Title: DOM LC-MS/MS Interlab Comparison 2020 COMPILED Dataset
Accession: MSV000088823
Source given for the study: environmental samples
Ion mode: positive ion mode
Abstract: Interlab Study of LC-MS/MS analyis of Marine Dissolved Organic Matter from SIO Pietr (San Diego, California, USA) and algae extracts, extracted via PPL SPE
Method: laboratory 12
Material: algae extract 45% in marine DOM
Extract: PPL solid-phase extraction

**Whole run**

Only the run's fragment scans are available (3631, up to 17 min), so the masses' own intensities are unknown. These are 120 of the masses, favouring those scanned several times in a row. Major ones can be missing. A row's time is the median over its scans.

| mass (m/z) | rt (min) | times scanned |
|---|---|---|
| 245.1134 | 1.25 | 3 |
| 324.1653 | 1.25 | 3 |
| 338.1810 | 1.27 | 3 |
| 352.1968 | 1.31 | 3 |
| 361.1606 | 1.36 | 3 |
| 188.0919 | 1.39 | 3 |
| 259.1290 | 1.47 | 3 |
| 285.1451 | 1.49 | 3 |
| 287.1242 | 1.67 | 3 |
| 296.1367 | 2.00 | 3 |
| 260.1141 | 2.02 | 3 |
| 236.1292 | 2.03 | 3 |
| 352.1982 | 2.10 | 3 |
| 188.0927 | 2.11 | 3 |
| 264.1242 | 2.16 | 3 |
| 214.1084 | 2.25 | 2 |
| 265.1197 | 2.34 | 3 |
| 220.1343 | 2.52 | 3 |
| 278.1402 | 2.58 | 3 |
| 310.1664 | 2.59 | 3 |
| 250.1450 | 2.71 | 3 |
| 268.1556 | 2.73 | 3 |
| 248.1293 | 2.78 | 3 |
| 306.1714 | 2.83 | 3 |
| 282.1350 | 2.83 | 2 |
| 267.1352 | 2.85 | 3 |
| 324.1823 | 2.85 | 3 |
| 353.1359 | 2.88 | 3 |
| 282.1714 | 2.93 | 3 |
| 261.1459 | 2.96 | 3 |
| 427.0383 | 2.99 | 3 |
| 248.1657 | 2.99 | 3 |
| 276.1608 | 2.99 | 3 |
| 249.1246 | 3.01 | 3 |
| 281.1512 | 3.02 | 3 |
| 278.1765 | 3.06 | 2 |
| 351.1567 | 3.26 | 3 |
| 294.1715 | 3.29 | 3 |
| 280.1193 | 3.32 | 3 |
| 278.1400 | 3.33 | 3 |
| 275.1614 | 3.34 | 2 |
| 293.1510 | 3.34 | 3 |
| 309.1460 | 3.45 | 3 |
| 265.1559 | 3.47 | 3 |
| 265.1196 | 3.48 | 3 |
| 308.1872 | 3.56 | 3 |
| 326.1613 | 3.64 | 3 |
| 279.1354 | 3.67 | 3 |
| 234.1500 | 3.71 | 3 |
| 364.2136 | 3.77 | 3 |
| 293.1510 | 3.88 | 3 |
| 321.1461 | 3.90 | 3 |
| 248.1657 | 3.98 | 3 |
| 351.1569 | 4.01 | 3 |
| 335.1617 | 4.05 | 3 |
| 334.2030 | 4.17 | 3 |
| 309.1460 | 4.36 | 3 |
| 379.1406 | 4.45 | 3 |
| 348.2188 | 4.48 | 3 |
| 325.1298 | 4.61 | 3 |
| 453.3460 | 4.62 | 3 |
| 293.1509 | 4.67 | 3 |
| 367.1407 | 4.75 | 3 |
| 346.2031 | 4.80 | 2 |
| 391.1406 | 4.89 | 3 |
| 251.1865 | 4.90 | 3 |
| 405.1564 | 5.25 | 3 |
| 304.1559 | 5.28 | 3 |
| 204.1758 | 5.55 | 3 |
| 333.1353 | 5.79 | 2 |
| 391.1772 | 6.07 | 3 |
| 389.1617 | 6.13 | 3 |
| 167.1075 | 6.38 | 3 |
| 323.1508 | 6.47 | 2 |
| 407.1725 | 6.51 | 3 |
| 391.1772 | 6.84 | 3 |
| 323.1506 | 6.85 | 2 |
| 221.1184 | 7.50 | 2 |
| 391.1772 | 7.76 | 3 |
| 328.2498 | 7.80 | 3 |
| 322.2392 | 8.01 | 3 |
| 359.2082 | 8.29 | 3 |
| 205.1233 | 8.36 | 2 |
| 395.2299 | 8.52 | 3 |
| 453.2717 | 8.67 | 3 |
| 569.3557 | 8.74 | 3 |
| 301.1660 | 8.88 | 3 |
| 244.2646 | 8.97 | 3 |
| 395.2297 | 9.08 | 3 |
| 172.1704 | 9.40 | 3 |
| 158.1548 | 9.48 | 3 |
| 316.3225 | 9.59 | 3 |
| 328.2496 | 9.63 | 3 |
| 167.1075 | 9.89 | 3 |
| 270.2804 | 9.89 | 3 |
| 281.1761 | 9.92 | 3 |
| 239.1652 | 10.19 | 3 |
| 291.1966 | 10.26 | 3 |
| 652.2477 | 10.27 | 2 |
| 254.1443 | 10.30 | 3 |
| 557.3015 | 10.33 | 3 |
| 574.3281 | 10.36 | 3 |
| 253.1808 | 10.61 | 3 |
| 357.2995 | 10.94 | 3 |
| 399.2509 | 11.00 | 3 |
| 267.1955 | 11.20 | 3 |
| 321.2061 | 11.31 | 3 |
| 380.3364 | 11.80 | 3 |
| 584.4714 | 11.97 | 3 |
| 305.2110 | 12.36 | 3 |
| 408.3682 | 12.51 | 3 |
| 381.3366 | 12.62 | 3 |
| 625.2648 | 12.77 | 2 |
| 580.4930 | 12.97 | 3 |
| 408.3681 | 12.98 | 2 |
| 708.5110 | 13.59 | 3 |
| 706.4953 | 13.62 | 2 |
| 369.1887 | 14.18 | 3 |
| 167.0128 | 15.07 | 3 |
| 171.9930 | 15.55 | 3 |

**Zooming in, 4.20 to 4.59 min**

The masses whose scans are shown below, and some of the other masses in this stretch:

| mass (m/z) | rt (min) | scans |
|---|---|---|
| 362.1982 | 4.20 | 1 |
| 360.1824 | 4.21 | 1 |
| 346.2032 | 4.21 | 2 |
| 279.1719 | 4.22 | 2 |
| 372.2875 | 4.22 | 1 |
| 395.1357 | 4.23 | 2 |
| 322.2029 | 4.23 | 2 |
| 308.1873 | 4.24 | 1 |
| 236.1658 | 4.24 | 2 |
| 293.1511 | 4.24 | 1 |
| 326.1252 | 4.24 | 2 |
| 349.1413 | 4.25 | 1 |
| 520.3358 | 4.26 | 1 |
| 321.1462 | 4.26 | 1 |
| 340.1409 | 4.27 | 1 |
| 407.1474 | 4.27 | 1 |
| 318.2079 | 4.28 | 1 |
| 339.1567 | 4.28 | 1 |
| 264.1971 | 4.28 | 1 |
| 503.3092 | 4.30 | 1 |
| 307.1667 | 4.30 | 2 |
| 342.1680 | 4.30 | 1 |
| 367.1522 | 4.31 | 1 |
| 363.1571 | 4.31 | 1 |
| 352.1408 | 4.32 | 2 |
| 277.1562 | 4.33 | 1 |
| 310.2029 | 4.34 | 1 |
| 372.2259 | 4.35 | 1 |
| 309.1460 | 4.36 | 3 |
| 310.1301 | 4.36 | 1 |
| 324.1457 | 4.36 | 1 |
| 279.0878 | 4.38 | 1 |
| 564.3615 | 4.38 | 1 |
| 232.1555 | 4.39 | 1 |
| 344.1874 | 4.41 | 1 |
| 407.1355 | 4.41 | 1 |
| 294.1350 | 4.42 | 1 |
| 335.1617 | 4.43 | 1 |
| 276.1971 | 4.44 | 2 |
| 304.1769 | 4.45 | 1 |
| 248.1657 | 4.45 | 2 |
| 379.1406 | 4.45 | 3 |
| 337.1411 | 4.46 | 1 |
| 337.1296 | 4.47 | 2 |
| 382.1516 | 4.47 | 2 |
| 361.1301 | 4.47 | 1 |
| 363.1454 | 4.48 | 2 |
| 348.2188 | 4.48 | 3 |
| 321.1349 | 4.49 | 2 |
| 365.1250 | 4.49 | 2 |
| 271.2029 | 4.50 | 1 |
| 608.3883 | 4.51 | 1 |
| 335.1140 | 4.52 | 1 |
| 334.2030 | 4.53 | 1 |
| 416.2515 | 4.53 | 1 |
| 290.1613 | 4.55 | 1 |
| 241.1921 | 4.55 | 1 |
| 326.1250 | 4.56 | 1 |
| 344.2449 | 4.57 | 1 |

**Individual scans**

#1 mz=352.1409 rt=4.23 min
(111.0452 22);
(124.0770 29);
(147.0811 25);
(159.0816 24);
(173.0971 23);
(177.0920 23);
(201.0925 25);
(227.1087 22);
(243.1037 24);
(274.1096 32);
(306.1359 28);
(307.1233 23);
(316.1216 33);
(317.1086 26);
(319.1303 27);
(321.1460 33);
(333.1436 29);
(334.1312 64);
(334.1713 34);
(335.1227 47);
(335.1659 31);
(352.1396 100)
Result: Ion formula probably C17H22NO7+. Confidence 0.82.
Fragment ions:
352.1396 precursor
334.1312 C17H20NO6+ loss of H2O
306.1359 C16H20NO5+ loss of CH2O2
274.1096 C15H16NO4+ loss of C2H6O3
243.1037 C15H15O3+
227.1087 C15H15O2+
201.0925 C13H13O2+
177.0920 C11H13O2+
173.0971 C12H13O+
159.0816 C11H11O+
147.0811 C10H11O+
124.0770 C7H10NO+
111.0452 C6H7O2+

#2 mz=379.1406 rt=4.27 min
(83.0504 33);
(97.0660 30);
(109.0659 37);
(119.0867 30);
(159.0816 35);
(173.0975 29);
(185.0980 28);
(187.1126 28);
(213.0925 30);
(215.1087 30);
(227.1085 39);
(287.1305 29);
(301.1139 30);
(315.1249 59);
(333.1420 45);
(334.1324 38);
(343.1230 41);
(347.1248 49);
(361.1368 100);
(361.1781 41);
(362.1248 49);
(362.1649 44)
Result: Neutral losses: CH2O2 + H2O to 315.1249. Small ions: 119.0867 C9H11+, 109.0659 C7H9O+, 97.0660 C6H9O+. No formula scored well. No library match.

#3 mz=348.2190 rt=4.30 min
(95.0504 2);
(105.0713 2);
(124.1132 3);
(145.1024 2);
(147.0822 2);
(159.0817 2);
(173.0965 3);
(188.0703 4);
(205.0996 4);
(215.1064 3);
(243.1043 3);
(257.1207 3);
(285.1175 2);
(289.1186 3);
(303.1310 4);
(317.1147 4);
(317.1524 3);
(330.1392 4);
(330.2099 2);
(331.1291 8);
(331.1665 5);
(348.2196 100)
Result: Ion formula probably C20H30NO4+.

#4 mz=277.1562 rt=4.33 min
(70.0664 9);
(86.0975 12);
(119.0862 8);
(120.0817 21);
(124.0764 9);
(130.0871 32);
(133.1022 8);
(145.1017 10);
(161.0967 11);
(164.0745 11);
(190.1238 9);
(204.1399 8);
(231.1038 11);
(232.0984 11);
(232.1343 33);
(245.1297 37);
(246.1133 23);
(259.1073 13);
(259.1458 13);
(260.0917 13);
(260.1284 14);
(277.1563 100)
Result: Composition C15H21N2O3+; not identified further. Confidence 1.00.
Fragment ions:
277.1563 precursor
259.1458 C15H19N2O2+ loss of H2O
246.1133 C14H16NO3+ loss of CH5N
245.1297 C14H17N2O2+ loss of CH4O
232.1343 C14H18NO2+ loss of CH3NO
232.0984 C13H14NO3+ loss of C2H7N
231.1038 C14H15O3+ loss of CH6N2
204.1399 C13H18NO+ loss of C2H3NO2
190.1238 C12H16NO+ loss of C3H5NO2
161.0967 C11H13O+
145.1017 C11H13+
130.0871 C6H12NO2+
124.0764 C7H10NO+
120.0817 C8H10N+
119.0862 C9H11+
86.0975 C5H12N+
70.0664 C4H8N+

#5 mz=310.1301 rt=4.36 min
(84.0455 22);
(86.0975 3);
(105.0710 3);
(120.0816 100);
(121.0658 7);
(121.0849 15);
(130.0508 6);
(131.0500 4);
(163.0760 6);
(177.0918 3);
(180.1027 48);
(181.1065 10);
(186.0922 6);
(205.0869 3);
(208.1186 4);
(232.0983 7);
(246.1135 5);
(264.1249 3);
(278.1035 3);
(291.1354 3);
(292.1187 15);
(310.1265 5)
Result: Ion C15H20NO6+, likely [M+H]+ of C15H19NO6; structure open. Confidence 0.99. Likely class: Carboxylic acids and derivatives.
Fragment ions:
292.1187 C15H18NO5+ loss of H2O
246.1135 C14H16NO3+ loss of CH2O2 + H2O
232.0983 C13H14NO3+ loss of C2H6O3
186.0922 C12H12NO+
180.1027 C10H14NO2+
163.0760 C10H11O2+
130.0508 C5H8NO3+
121.0658 C8H9O+
120.0816 C8H10N+
84.0455 C4H6NO+

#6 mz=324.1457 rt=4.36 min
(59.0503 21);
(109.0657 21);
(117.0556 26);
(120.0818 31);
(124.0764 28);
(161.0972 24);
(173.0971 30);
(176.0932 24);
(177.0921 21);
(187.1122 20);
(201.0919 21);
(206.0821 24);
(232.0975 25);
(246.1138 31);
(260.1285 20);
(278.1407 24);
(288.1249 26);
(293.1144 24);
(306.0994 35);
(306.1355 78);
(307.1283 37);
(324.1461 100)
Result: Composition C16H22NO6+; not identified further. Confidence 0.99.
Fragment ions:
324.1461 precursor
306.1355 C16H20NO5+ loss of H2O
288.1249 C16H18NO4+ loss of 2 H2O
278.1407 C15H20NO4+ loss of CH2O2
260.1285 C15H18NO3+ loss of CH2O2 + H2O
246.1138 C14H16NO3+ loss of C2H6O3
232.0975 C13H14NO3+ loss of C3H8O3
206.0821 C11H12NO3+
201.0919 C13H13O2+
187.1122 C13H15O+
177.0921 C11H13O2+
176.0932 C7H14NO4+
173.0971 C12H13O+
161.0972 C11H13O+
124.0764 C7H10NO+
120.0818 C8H10N+
117.0556 C5H9O3+
109.0657 C7H9O+
59.0503 C3H7O+

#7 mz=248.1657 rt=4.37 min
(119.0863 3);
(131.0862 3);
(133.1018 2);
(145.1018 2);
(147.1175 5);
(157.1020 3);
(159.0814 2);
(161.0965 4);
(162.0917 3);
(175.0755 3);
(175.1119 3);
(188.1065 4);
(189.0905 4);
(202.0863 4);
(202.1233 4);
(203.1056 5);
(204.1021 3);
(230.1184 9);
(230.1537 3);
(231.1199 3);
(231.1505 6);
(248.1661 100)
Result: Composition C15H22NO2+; not identified further. Confidence 0.93.
Fragment ions:
248.1661 precursor
202.1233 C13H16NO+ loss of C2H6O
175.1119 C12H15O+ loss of C3H7NO
175.0755 C11H11O2+ loss of C4H11N
162.0917 C10H12NO+ loss of C5H10O
161.0965 C11H13O+ loss of C4H9NO
159.0814 C11H11O+ loss of C4H11NO
157.1020 C12H13+ loss of C3H9NO2
147.1175 C11H15+
145.1018 C11H13+
131.0862 C10H11+
119.0863 C9H11+

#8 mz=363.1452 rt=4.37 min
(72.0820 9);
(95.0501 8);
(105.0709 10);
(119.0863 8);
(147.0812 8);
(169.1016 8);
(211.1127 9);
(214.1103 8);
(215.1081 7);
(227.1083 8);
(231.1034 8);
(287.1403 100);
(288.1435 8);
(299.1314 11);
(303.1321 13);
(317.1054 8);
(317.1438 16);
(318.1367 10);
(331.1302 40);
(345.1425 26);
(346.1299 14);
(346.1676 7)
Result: Ion C19H23O7+, likely [M+H]+ of C19H22O7; structure open.

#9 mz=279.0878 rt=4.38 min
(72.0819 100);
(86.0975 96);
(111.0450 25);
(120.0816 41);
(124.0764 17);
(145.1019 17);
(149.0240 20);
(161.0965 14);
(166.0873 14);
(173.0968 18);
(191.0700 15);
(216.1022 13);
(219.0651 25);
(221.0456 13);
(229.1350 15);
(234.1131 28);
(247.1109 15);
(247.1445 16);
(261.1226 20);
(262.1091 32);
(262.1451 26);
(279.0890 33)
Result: Small ions: 145.1019 C11H13+, 124.0764 C7H10NO+, 120.0816 C8H10N+, 111.0450 C6H7O2+, 86.0975 C5H12N+, 72.0819 C4H10N+. Possible markers: 120.0816 (phenylalanine immonium), 86.0975 (leucine or isoleucine immonium). No formula scored well. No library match.

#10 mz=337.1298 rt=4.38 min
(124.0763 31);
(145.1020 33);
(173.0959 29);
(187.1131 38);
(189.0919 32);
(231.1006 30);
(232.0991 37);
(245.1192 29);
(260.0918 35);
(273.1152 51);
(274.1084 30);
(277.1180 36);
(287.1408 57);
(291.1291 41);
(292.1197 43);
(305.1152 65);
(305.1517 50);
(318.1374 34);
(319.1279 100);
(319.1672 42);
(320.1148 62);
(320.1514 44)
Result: Small ions: 145.1020 C11H13+. No formula scored well. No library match.

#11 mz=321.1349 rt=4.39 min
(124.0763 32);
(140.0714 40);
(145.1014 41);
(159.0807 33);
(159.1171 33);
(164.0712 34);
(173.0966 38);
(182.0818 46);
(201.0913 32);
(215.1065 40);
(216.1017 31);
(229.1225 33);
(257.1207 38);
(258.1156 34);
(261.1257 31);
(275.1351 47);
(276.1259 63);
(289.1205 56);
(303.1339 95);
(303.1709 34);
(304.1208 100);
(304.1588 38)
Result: Ion C17H21O6+, likely [M+H]+ of C17H20O6; structure open.

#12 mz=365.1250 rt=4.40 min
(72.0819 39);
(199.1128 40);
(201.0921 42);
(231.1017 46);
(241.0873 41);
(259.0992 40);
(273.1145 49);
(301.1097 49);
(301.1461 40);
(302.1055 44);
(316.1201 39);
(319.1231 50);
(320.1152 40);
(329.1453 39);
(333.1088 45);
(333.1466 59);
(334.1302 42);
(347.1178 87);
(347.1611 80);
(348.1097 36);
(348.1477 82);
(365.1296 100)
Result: Likely calcium adduct ion: CaC15H26O6Na+. Confidence 0.64.

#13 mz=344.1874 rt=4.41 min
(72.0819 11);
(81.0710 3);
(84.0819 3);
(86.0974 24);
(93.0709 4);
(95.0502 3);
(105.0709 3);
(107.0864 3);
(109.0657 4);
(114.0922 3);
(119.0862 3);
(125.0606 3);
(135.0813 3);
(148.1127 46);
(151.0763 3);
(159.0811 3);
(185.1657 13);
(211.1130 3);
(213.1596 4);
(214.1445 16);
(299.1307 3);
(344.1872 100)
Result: Composition C20H26NO4+; not identified further. Confidence 0.92.
Fragment ions:
344.1872 precursor
299.1307 C18H19O4+ loss of C2H7N
214.1445 C11H20NO3+
211.1130 C15H15O+
159.0811 C11H11O+
151.0763 C9H11O2+
148.1127 C10H14N+
125.0606 C7H9O2+
119.0862 C9H11+
114.0922 C6H12NO+
109.0657 C7H9O+
107.0864 C8H11+
105.0709 C8H9+
95.0502 C6H7O+
93.0709 C7H9+
86.0974 C5H12N+
84.0819 C5H10N+
81.0710 C6H9+
72.0819 C4H10N+

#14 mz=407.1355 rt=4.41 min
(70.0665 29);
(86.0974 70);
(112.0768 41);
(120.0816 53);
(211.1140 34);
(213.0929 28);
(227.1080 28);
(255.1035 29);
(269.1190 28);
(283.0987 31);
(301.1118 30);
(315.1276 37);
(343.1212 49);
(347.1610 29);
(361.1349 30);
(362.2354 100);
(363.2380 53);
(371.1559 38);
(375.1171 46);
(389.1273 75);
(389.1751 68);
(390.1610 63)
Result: Small ions: 120.0816 C8H10N+, 112.0768 C6H10NO+, 86.0974 C5H12N+. Possible markers: 120.0816 (phenylalanine immonium), 86.0974 (leucine or isoleucine immonium). No formula scored well. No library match.

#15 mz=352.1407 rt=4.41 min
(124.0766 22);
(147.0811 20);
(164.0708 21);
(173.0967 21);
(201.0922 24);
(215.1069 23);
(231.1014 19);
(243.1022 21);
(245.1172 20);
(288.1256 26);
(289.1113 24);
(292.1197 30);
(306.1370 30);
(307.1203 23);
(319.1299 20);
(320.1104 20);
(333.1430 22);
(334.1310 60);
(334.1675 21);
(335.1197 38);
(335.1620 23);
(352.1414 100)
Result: Ion formula probably C17H22NO7+. Confidence 0.72.
Fragment ions:
352.1414 precursor
334.1310 C17H20NO6+ loss of H2O
307.1203 C16H19O6+ loss of CH3NO
306.1370 C16H20NO5+ loss of CH2O2
292.1197 C15H18NO5+ loss of C2H4O2
288.1256 C16H18NO4+ loss of CH2O2 + H2O
243.1022 C15H15O3+
201.0922 C13H13O2+
173.0967 C12H13O+
164.0708 C9H10NO2+
147.0811 C10H11O+
124.0766 C7H10NO+

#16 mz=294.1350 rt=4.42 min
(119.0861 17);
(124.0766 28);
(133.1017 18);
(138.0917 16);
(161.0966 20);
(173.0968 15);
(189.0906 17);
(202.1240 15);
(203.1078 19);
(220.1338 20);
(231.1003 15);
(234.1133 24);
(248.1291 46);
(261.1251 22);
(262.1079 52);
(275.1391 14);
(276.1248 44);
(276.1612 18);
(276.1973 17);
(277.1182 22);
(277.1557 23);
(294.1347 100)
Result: Composition C15H20NO5+; not identified further. Confidence 1.00.
Fragment ions:
294.1347 precursor
276.1248 C15H18NO4+ loss of H2O
262.1079 C14H16NO4+ loss of CH4O
248.1291 C14H18NO3+ loss of CH2O2
234.1133 C13H16NO3+ loss of C2H4O2
220.1338 C13H18NO2+ loss of C2H2O3
203.1078 C13H15O2+ loss of C2H5NO3
202.1240 C13H16NO+ loss of C2H4O4
173.0968 C12H13O+
161.0966 C11H13O+
138.0917 C8H12NO+
124.0766 C7H10NO+
119.0861 C9H11+

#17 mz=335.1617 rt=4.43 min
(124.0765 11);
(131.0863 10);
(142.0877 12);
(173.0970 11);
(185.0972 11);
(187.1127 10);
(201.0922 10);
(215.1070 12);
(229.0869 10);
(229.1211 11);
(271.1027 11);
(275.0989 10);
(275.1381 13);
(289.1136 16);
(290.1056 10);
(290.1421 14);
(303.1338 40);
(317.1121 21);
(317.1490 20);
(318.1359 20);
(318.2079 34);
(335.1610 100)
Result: Ion formula probably C17H23N2O5+. A better scan would help confirm this. Confidence 0.71.
Fragment ions:
335.1610 precursor
318.1359 C17H20NO5+ loss of NH3
229.0869 C14H13O3+
215.1070 C14H15O2+
201.0922 C13H13O2+
187.1127 C13H15O+
185.0972 C13H13O+
173.0970 C12H13O+
142.0877 C7H12NO2+
131.0863 C10H11+
124.0765 C7H10NO+

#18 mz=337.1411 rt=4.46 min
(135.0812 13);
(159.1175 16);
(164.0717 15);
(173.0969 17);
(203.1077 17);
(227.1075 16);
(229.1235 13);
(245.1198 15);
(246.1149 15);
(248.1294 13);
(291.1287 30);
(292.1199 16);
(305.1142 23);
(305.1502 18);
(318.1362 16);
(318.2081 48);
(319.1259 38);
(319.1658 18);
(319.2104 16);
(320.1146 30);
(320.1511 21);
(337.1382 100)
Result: Composition C16H21N2O6+; not identified further. A better scan would help confirm this. Confidence 0.97.
Fragment ions:
337.1382 precursor
320.1146 C16H18NO6+ loss of NH3
305.1142 C15H17N2O5+ loss of CH4O
292.1199 C15H18NO5+ loss of CH3NO
248.1294 C14H18NO3+ loss of C2H3NO3
246.1149 C14H16NO3+ loss of C2H5NO3
245.1198 C15H17O3+ loss of CH4N2O3
229.1235 C15H17O2+
227.1075 C15H15O2+
203.1077 C13H15O2+
173.0969 C12H13O+
164.0717 C9H10NO2+
159.1175 C12H15+

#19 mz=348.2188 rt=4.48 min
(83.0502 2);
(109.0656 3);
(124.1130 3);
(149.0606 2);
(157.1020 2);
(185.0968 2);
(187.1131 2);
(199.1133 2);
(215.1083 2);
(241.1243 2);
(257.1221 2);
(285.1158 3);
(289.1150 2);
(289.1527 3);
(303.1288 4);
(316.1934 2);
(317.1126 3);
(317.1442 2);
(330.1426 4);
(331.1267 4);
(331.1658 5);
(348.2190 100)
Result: Ion formula probably C20H30NO4+. Confidence 0.82.
Fragment ions:
348.2190 precursor
316.1934 C19H26NO3+ loss of CH4O
215.1083 C14H15O2+
199.1133 C14H15O+
187.1131 C13H15O+
185.0968 C13H13O+
157.1020 C12H13+
149.0606 C9H9O2+
124.1130 C8H14N+
109.0656 C7H9O+
83.0502 C5H7O+

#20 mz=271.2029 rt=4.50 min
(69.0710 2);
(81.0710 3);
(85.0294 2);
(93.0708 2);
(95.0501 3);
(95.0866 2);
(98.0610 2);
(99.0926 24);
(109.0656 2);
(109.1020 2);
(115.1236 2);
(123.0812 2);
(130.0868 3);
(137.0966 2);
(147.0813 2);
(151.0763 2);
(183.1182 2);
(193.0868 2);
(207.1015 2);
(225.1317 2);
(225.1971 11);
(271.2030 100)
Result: Ion C14H27N2O3+, likely [M+H]+ of C14H26N2O3; structure open. Confidence 0.85.
Fragment ions:
271.2030 precursor
225.1971 C13H25N2O+ loss of CH2O2
147.0813 C10H11O+
137.0966 C9H13O+
130.0868 C6H12NO2+
115.1236 C6H15N2+
109.1020 C8H13+
109.0656 C7H9O+
99.0926 C5H11N2+
98.0610 C5H8NO+
95.0866 C7H11+
95.0501 C6H7O+
93.0708 C7H9+
85.0294 C4H5O2+
81.0710 C6H9+
69.0710 C5H9+

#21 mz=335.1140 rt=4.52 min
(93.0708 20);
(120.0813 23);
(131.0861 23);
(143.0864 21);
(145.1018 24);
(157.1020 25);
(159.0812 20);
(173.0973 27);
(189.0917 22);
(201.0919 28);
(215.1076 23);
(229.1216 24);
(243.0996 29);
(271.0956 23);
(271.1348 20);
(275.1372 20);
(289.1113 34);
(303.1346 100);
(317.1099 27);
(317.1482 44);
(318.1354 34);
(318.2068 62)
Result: Neutral losses: C6H8O6 to 159.0812. Small ions: 157.1020 C12H13+, 145.1018 C11H13+, 143.0864 C11H11+, 131.0861 C10H11+, 120.0813 C8H10N+, 93.0708 C7H9+. Possible markers: 120.0813 (phenylalanine immonium). No formula scored well. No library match.

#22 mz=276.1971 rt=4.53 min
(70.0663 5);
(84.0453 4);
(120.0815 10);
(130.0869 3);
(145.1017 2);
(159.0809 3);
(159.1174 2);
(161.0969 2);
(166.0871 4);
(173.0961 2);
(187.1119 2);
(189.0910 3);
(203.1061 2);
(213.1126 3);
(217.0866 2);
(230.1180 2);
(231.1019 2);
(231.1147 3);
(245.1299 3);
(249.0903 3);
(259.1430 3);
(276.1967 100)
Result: Likely CCCCCC=CCNC(Cc1ccccc1)C(=O)O or a close isomer (C17H25NO2, [M+H]+). Confidence 0.76.
Fragment ions:
276.1967 precursor
166.0871 C9H12NO2+
161.0969 C11H13O+
159.1174 C12H15+
159.0809 C11H11O+
145.1017 C11H13+
130.0869 C6H12NO2+
120.0815 C8H10N+
84.0453 C4H6NO+
70.0663 C4H8N+
Structure candidates for C17H25NO2 [M+H]+, most likely first:
CCCCCC=CCNC(Cc1ccccc1)C(=O)O: 0.41
none of these: 0.59

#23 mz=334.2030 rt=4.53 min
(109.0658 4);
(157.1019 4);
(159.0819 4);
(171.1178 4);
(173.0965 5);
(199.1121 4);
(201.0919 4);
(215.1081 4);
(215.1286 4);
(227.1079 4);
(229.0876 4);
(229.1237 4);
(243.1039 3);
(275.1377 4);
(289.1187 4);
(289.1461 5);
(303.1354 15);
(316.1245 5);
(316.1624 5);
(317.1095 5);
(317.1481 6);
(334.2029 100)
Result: Ion formula probably C19H28NO4+. Confidence 0.88.
Fragment ions:
334.2029 precursor
289.1461 C17H21O4+ loss of C2H7N
229.1237 C15H17O2+
215.1286 C11H19O4+
215.1081 C14H15O2+
201.0919 C13H13O2+
199.1121 C14H15O+
173.0965 C12H13O+
171.1178 C13H15+
159.0819 C11H11O+
157.1019 C12H13+
109.0658 C7H9O+

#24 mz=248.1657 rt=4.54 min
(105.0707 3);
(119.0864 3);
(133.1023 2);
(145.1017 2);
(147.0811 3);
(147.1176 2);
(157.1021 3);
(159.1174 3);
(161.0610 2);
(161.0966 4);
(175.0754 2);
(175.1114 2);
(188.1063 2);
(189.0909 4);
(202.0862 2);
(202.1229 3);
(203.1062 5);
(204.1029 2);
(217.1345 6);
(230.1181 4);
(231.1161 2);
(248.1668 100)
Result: Composition C15H22NO2+; not identified further. Confidence 0.97.
Fragment ions:
248.1668 precursor
204.1029 C12H14NO2+ loss of C3H8
161.0966 C11H13O+ loss of C4H9NO
161.0610 C10H9O2+ loss of C5H13N
159.1174 C12H15+ loss of C3H7NO2
157.1021 C12H13+ loss of C3H9NO2
147.1176 C11H15+
147.0811 C10H11O+
145.1017 C11H13+
119.0864 C9H11+
105.0707 C8H9+

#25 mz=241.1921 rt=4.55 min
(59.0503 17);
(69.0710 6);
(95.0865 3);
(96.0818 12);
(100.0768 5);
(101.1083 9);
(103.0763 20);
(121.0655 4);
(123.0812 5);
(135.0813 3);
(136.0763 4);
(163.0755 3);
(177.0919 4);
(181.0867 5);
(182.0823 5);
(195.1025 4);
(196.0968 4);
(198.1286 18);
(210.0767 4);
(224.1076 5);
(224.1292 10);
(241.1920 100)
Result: Ion formula probably C13H25N2O2+. A better scan would help confirm this. Confidence 0.90.
Fragment ions:
241.1920 precursor
121.0655 C8H9O+
103.0763 C5H11O2+
101.1083 C5H13N2+
100.0768 C5H10NO+
96.0818 C6H10N+
95.0865 C7H11+
69.0710 C5H9+
59.0503 C3H7O+

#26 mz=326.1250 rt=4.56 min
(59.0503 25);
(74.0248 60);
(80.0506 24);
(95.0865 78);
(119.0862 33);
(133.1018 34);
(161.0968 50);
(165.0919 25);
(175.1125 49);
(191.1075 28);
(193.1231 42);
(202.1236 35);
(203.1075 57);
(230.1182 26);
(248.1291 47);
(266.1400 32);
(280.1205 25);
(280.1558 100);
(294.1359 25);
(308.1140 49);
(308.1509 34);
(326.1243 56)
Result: Ion formula probably C15H20NO7+. Confidence 0.75.
Fragment ions:
326.1243 precursor
308.1140 C15H18NO6+ loss of H2O
280.1205 C14H18NO5+ loss of CH2O2
248.1291 C14H18NO3+ loss of CH2O4
230.1182 C14H16NO2+ loss of CH4O5
203.1075 C13H15O2+
202.1236 C13H16NO+
193.1231 C12H17O2+
191.1075 C12H15O2+
175.1125 C12H15O+
165.0919 C10H13O2+
161.0968 C11H13O+
119.0862 C9H11+
95.0865 C7H11+
80.0506 C5H6N+
74.0248 C2H4NO2+
59.0503 C3H7O+

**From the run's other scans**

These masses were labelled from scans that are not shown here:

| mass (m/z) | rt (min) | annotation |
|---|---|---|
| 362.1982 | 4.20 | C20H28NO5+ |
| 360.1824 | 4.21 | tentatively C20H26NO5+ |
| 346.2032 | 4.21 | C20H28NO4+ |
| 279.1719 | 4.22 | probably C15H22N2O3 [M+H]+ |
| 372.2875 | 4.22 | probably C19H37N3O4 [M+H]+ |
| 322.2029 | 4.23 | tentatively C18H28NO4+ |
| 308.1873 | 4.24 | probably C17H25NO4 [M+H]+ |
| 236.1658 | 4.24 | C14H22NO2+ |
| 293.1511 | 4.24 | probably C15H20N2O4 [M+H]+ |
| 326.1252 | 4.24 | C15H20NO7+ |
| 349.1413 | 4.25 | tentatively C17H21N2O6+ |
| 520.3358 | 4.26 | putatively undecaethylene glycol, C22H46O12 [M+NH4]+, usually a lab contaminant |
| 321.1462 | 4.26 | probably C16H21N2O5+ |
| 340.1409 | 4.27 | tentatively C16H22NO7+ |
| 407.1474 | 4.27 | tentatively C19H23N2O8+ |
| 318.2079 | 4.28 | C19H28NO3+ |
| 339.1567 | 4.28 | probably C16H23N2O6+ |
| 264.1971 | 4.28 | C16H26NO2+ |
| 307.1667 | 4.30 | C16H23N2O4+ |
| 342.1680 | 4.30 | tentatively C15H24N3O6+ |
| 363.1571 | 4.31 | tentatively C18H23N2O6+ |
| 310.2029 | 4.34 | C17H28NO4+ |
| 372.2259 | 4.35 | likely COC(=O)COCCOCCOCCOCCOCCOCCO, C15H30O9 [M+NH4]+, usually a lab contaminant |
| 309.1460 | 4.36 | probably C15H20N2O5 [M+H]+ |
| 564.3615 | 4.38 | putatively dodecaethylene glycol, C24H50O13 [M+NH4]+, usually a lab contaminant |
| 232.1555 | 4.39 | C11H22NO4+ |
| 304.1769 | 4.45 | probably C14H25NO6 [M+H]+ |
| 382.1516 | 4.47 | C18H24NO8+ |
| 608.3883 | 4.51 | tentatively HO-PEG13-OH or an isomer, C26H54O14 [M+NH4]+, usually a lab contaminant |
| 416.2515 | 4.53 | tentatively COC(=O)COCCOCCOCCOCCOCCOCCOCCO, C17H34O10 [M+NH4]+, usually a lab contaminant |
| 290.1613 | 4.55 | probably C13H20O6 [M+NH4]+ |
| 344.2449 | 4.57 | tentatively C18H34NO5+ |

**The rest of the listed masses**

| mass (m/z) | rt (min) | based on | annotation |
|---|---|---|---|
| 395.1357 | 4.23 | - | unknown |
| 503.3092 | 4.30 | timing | probably [M+H]+ of the molecule that gives 520.3358 (putatively undecaethylene glycol), usually a lab contaminant |
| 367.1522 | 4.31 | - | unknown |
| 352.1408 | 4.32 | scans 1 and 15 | tentatively C17H22NO7+ |
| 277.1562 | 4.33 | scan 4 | C15H21N2O3+ |
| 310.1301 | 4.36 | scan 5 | probably C15H19NO6 [M+H]+ |
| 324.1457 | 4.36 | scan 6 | C16H22NO6+ |
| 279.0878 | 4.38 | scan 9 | unknown |
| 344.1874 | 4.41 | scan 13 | C20H26NO4+ |
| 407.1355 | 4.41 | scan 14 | unknown |
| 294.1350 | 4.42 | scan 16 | C15H20NO5+ |
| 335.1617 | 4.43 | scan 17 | tentatively C17H23N2O5+ |
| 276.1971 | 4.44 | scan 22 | likely CCCCCC=CCNC(Cc1ccccc1)C(=O)O or an isomer, C17H25NO2 [M+H]+ |
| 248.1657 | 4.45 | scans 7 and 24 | C15H22NO2+ |
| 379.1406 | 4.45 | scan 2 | unknown |
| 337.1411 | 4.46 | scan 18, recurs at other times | probably C16H21N2O6+ (perhaps background, or a peak's tail) |
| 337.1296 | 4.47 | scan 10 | unknown |
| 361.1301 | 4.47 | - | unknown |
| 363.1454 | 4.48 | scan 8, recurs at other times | probably C19H22O7 [M+H]+ (perhaps background, or a peak's tail) |
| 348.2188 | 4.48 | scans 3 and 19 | tentatively C20H30NO4+ |
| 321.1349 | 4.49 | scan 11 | probably C17H20O6 [M+H]+ |
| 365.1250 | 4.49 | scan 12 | probably a calcium adduct ion |
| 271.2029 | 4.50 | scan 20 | probably C14H26N2O3 [M+H]+ |
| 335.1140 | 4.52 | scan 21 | unknown |
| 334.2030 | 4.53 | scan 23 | tentatively C19H28NO4+ |
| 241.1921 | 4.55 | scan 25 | tentatively C13H25N2O2+ |
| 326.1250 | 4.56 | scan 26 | tentatively C15H20NO7+ |

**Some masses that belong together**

- At 4.26 min, 2 masses probably come from one molecule, putatively undecaethylene glycol (C22H46O12), usually a lab contaminant: 520.3358 [M+NH4]+ and 503.3092 [M+H]+.